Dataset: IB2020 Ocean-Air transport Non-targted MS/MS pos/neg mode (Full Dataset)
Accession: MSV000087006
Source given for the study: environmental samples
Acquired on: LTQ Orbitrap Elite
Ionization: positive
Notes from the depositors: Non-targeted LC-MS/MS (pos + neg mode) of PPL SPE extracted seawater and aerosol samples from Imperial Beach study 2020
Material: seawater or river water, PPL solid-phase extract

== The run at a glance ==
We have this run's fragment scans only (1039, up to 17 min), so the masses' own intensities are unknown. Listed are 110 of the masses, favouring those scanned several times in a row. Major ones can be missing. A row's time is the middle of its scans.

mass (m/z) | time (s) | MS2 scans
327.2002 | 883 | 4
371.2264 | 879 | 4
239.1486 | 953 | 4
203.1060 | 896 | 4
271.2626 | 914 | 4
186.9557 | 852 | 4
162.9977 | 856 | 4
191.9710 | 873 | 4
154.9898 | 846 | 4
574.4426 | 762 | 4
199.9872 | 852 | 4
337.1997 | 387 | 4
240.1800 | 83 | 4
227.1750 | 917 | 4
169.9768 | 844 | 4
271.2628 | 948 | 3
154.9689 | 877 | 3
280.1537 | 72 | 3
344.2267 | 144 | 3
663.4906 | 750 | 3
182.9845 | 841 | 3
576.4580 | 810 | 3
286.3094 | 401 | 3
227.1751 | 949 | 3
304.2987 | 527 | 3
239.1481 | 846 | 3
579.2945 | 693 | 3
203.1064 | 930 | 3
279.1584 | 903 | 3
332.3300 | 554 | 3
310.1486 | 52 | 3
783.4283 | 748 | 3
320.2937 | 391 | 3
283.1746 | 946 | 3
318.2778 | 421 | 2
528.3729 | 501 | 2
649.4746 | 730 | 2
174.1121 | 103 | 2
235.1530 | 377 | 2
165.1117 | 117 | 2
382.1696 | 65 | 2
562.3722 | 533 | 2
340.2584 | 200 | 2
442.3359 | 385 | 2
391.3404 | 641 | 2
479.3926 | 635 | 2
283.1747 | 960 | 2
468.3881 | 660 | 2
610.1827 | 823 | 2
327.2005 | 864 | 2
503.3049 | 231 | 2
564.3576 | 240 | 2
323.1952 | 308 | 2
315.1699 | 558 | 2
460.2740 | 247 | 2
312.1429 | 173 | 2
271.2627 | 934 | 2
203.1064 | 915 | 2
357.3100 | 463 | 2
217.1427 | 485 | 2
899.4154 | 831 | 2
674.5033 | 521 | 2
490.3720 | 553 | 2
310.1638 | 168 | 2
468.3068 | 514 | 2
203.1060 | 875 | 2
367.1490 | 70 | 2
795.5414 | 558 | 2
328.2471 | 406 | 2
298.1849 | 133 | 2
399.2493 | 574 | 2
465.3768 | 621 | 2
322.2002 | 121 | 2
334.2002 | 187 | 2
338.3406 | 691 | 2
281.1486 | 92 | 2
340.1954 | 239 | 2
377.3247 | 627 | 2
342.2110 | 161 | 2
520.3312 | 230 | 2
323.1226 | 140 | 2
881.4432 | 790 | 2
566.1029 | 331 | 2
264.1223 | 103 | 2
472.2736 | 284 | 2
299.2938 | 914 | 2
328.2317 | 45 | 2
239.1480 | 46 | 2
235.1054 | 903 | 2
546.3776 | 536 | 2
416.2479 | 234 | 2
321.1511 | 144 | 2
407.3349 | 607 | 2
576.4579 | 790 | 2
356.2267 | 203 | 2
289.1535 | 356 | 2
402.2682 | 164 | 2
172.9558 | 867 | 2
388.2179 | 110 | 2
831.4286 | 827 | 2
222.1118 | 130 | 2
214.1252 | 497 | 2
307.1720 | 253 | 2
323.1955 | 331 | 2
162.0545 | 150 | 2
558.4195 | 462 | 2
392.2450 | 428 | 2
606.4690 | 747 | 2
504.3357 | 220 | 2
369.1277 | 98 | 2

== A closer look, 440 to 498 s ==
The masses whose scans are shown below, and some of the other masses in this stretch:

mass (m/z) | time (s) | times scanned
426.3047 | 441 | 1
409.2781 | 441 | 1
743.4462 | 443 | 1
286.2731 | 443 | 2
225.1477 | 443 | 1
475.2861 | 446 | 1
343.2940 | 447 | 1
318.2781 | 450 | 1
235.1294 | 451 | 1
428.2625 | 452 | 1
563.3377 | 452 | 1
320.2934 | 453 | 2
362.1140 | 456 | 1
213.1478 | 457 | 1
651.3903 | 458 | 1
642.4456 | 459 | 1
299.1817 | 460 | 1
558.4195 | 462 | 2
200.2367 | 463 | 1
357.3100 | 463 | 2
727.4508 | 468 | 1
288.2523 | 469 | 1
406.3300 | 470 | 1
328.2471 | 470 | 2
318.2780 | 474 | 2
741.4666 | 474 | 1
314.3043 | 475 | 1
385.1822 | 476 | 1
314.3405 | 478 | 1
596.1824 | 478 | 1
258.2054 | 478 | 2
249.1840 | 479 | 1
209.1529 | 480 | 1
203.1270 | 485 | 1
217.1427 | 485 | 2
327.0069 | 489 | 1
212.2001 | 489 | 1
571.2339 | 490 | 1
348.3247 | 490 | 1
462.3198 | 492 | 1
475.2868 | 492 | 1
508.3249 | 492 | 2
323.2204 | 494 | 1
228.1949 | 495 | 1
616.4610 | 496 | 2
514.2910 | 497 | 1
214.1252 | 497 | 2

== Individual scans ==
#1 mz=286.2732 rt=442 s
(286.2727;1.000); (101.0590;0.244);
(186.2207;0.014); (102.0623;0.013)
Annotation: Ion formula C17H36NO2+; adduct and structure open.
Peak assignments:
286.2727: precursor
186.2207: C12H28N+ (C5H8O2 lost)
101.0590: C5H9O2+ (C12H27N lost)

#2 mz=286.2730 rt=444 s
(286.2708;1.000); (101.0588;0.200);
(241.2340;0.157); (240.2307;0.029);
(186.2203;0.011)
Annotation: Best ion formula, uncertain: C17H36NO2+.
Peak assignments:
286.2708: precursor
240.2307: C15H30NO+ (C2H6O lost)
186.2203: C12H28N+ (C5H8O2 lost)
101.0588: C5H9O2+ (C12H27N lost)
Structure candidates for C17H35NO2 [M+H]+, most likely first:
5-(dodecylamino)pentanoic acid, CCCCCCCCCCCCNCCCCC(=O)O, p=0.13
other, p=0.87

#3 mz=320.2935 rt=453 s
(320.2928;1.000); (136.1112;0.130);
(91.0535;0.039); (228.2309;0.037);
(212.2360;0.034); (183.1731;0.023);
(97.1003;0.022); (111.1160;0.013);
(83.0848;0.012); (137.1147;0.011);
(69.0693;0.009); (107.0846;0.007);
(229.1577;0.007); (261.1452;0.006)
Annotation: Ion formula C21H38NO+; adduct and structure open. Likely class: Benzene and substituted derivatives.
Peak assignments:
320.2928: precursor
228.2309: C14H30NO+ (C7H8 lost)
212.2360: C14H30N+ (C7H8O lost)
183.1731: C12H23O+ (C9H15N lost)
136.1112: C9H14N+ (C12H24O lost)
111.1160: C8H15+
107.0846: C8H11+
97.1003: C7H13+
91.0535: C7H7+
83.0848: C6H11+
69.0693: C5H9+

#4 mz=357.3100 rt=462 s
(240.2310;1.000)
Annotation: Ion formula C20H41N2O3+; adduct and structure open.
Peak assignments:
240.2310: C15H30NO+ (C5H11NO2 lost)
Structure candidates for C20H41N2O3 [M]+, most likely first:
CCCCCCCCCCCC(=O)NCCC[N+](C)(C)CC(=O)OC, p=0.11
other, p=0.89

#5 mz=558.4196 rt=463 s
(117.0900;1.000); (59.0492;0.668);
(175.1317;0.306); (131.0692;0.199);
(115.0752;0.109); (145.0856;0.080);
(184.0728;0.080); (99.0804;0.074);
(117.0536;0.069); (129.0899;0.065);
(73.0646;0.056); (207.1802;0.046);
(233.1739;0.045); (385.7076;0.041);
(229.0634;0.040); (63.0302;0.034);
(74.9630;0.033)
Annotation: [M+NH4]+ of C27H56O10: PPG (9), CC(O)COC(C)COC(C)COC(C)COC(C)COC(C)COC(C)COC(C)COC(C)CO. Likely class: Organooxygen compounds.
Peak assignments:
233.1739: C12H25O4+
175.1317: C9H19O3+
145.0856: C7H13O3+
131.0692: C6H11O3+
129.0899: C7H13O2+
117.0900: C6H13O2+
117.0536: C5H9O3+
115.0752: C6H11O2+
99.0804: C6H11O+
73.0646: C4H9O+
59.0492: C3H7O+
Structure candidates for C27H56O10 [M+NH4]+, most likely first:
PPG (9), CC(O)COC(C)COC(C)COC(C)COC(C)COC(C)COC(C)COC(C)COC(C)CO, p=0.92
other, p=0.08

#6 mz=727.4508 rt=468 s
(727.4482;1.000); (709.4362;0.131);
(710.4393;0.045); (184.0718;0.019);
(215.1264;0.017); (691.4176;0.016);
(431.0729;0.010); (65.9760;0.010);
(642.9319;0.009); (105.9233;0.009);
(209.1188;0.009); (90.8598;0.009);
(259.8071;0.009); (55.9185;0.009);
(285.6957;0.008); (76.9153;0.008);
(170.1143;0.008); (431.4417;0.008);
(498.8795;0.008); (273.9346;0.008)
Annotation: C41H63N2O9+; most likely C41H62N2O9 as [M+H]+. No structure assigned. This scan alone may not settle the call.
Peak assignments:
727.4482: precursor
709.4362: C41H61N2O8+ (H2O lost)
215.1264: C11H19O4+

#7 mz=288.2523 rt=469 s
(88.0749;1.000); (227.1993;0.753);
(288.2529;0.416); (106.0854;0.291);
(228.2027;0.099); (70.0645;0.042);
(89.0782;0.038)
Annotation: Tentatively Lauryl diethanolamide, CCCCCCCCCCCC(=O)N(CCO)CCO or a related isomer (C16H33NO3, [M+H]+). Likely class: Fatty Acyls.
Peak assignments:
288.2529: precursor
227.1993: C14H27O2+ (C2H7NO lost)
106.0854: C4H12NO2+ (C12H22O lost)
88.0749: C4H10NO+
70.0645: C4H8N+

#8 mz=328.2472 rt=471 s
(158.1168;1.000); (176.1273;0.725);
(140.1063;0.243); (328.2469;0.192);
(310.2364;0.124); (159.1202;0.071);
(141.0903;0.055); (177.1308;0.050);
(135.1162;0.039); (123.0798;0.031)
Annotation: C18H33NO4, [M+H]+, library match (level 2). SMILES CC(C)CC1NC(=O)CCCCCCCC(C)OC(=O)CC1O.
Peak assignments:
328.2469: precursor
310.2364: C18H32NO3+ (H2O lost)
176.1273: C8H18NO3+ (C10H16O lost)
158.1168: C8H16NO2+ (C10H18O2 lost)
140.1063: C8H14NO+ (C10H20O3 lost)
135.1162: C10H15+ (C8H19NO4 lost)
123.0798: C8H11O+

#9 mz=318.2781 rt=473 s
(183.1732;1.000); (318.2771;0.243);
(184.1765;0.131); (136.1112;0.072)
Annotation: Ion formula C21H36NO+; adduct and structure open. Likely class: Benzene and substituted derivatives.
Peak assignments:
318.2771: precursor
183.1732: C12H23O+ (C9H13N lost)
136.1112: C9H14N+ (C12H22O lost)

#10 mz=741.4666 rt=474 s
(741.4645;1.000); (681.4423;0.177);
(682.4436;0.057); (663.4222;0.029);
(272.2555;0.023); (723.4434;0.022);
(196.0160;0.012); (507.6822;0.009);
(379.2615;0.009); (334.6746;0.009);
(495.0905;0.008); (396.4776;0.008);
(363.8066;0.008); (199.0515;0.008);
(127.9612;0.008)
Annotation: Best ion formula, uncertain: C45H66NaO7+. This scan alone may not settle the call.
Peak assignments:
741.4645: precursor
681.4423: C43H62NaO5+ (C2H4O2 lost)
663.4222: C41H59O7+ (C4H7Na lost)
379.2615: C26H35O2+

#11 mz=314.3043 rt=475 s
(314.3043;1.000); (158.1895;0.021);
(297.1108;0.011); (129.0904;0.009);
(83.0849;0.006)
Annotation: Ion formula C19H40NO2+; adduct and structure open.
Peak assignments:
314.3043: precursor
158.1895: C10H24N+ (C9H16O2 lost)
129.0904: C7H13O2+ (C12H27N lost)
83.0849: C6H11+
Structure candidates for C19H36O2 [M+NH4]+, most likely first:
dodecyl cyclohexanecarboxylate, CCCCCCCCCCCCOC(=O)C1CCCCC1, p=0.23
other, p=0.77

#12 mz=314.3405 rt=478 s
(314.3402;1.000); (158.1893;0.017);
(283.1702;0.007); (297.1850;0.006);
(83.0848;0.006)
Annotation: Ion formula C20H44NO+; adduct and structure open.
Peak assignments:
314.3402: precursor
158.1893: C10H24N+ (C10H20O lost)
83.0848: C6H11+
Structure candidates, most likely first:
dimethyl-(nonoxymethyl)-octylazanium, CCCCCCCCCOC[N+](C)(C)CCCCCCCC as [M]+, p=0.14
1-(decylamino)decan-2-ol, CCCCCCCCCCNCC(O)CCCCCCCC as [M+H]+, p=0.03
other, p=0.83

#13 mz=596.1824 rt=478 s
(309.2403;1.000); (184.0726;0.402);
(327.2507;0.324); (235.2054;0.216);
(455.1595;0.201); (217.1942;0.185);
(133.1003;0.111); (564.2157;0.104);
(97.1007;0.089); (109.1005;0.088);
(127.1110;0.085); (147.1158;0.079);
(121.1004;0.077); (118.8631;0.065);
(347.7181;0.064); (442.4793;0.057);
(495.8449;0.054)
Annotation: Low-mass fragments fit 147.1158 C11H15+, 133.1003 C10H13+, 127.1110 C8H15O+, 121.1004 C9H13+, 109.1005 C8H13+, 97.1007 C7H13+. No confident formula. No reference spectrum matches.

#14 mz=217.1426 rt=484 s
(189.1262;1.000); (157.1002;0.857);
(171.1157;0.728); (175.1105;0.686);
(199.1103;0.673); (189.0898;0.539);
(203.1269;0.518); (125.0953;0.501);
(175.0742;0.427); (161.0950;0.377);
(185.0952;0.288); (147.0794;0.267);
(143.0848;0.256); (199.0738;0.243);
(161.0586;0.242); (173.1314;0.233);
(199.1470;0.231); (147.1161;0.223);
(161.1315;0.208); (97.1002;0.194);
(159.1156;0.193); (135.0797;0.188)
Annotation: C11H21O4+; most likely C11H20O4 as [M+H]+. No structure assigned.

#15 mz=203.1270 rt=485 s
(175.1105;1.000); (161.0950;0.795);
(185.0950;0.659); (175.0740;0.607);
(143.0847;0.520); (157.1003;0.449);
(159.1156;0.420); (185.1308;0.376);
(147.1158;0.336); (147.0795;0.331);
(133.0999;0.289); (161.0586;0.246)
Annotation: Ion formula C10H19O4+; adduct and structure open. Possibly formed in the source.

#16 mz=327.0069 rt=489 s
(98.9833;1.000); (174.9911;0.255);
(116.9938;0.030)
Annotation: Best ion formula, uncertain: C9H19Cl3O4P+. Likely class: Organic phosphoric acids and derivatives.

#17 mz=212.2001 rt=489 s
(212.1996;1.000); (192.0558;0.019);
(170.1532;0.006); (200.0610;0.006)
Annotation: Best ion formula, uncertain: C13H26NO+.

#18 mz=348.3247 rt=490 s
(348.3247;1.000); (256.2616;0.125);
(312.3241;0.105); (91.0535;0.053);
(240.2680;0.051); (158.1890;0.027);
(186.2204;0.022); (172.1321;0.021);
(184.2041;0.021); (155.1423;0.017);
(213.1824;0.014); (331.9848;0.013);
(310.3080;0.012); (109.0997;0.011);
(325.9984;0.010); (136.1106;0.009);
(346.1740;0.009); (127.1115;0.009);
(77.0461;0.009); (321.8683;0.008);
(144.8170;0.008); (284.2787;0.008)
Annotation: Ion formula C23H42NO+; adduct and structure open. Likely class: Benzene and substituted derivatives.
Peak assignments:
348.3247: precursor
310.3080: C20H40NO+ (C3H2 lost)
256.2616: C16H34NO+ (C7H8 lost)
186.2204: C12H28N+ (C11H14O lost)
184.2041: C12H26N+ (C11H16O lost)
158.1890: C10H24N+ (C13H18O lost)
155.1423: C10H19O+ (C13H23N lost)
136.1106: C9H14N+
127.1115: C8H15O+
109.0997: C8H13+
91.0535: C7H7+

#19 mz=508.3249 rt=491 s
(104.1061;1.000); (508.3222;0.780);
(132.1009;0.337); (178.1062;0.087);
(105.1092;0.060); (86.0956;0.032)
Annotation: [M+H]+ of C28H45NO7; probably CCC=CCC=CCC=CCC=CCC=CCC(=O)OCC(O)COC(OCC[N+](C)(C)C)C(=O)[O-] or a near isomer.
Peak assignments:
508.3222: precursor
178.1062: C7H16NO4+
132.1009: C6H14NO2+
104.1061: C5H14NO+

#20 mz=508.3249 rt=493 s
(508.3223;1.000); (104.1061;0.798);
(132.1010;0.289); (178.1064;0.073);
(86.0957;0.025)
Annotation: Ion formula C28H46NO7+; adduct and structure open.
Peak assignments:
508.3223: precursor
178.1064: C7H16NO4+
132.1010: C6H14NO2+
104.1061: C5H14NO+

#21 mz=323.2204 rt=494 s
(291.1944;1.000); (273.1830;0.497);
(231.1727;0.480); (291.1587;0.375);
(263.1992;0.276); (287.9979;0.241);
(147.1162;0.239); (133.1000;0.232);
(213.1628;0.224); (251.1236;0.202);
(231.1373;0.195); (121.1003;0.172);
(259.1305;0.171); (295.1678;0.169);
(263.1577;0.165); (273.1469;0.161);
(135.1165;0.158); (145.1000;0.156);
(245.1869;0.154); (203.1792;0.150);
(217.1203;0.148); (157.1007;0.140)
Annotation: Ion formula C19H31O4+; adduct and structure open.
Peak assignments:
291.1944: C18H27O3+ (CH4O lost)
273.1830: C18H25O2+
263.1992: C17H27O2+ (C2H4O2 lost)
231.1727: C16H23O+ (C3H8O3 lost)
213.1628: C16H21+
157.1007: C12H13+
147.1162: C11H15+ (C8H16O4 lost)
145.1000: C11H13+ (C8H18O4 lost)
135.1165: C10H15+ (C9H16O4 lost)
133.1000: C10H13+ (C9H18O4 lost)
121.1003: C9H13+

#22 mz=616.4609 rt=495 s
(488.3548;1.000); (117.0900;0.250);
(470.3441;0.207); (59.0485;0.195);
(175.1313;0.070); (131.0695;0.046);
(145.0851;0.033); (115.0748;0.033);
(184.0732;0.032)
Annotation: Ion formula C30H66NO11+; adduct and structure open. This scan alone may not settle the call.

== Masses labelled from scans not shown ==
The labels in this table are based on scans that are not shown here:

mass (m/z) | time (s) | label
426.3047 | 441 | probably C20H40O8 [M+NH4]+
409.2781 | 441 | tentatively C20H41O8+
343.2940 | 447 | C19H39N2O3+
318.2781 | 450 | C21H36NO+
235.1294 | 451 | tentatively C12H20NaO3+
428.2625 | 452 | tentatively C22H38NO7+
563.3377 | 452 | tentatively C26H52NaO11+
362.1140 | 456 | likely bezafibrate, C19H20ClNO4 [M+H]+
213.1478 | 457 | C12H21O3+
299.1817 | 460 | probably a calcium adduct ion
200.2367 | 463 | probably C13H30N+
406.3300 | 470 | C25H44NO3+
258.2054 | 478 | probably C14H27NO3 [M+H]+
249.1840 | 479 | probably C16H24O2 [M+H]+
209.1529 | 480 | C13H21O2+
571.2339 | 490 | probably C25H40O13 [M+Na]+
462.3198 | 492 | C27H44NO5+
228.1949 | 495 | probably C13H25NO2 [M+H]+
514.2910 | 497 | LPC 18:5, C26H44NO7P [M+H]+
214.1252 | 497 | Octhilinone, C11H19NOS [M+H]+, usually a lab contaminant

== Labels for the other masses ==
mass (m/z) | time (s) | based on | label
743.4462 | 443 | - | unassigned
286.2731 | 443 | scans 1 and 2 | C17H36NO2+
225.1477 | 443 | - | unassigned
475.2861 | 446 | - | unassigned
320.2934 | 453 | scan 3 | C21H38NO+
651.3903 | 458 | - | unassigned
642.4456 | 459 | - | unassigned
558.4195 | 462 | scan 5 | PPG (9), C27H56O10 [M+NH4]+, usually a lab contaminant
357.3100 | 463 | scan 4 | C20H41N2O3+
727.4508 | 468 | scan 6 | probably C41H62N2O9 [M+H]+
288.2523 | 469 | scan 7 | tentatively Lauryl diethanolamide or an isomer, C16H33NO3 [M+H]+, usually a lab contaminant
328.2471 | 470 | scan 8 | putatively CC(C)CC1NC(=O)CCCCCCCC(C)OC(=O)CC1O, C18H33NO4 [M+H]+
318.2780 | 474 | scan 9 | C21H36NO+
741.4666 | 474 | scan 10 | tentatively C45H66NaO7+
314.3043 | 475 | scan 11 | C19H40NO2+
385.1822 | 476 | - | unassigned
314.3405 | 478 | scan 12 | C20H44NO+
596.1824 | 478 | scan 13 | unassigned
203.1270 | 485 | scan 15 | probably C10H19O4+
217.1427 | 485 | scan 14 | probably C11H20O4 [M+H]+
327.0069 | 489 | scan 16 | tentatively C9H19Cl3O4P+
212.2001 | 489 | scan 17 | tentatively C13H26NO+
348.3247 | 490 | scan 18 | C23H42NO+
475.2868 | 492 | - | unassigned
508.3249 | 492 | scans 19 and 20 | likely CCC=CCC=CCC=CCC=CCC=CCC(=O)OCC(O)COC(OCC[N+](C)(C)C)C(=O)[O-] or an isomer, C28H45NO7 [M+H]+
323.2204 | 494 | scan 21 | C19H31O4+
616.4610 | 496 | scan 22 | probably C30H66NO11+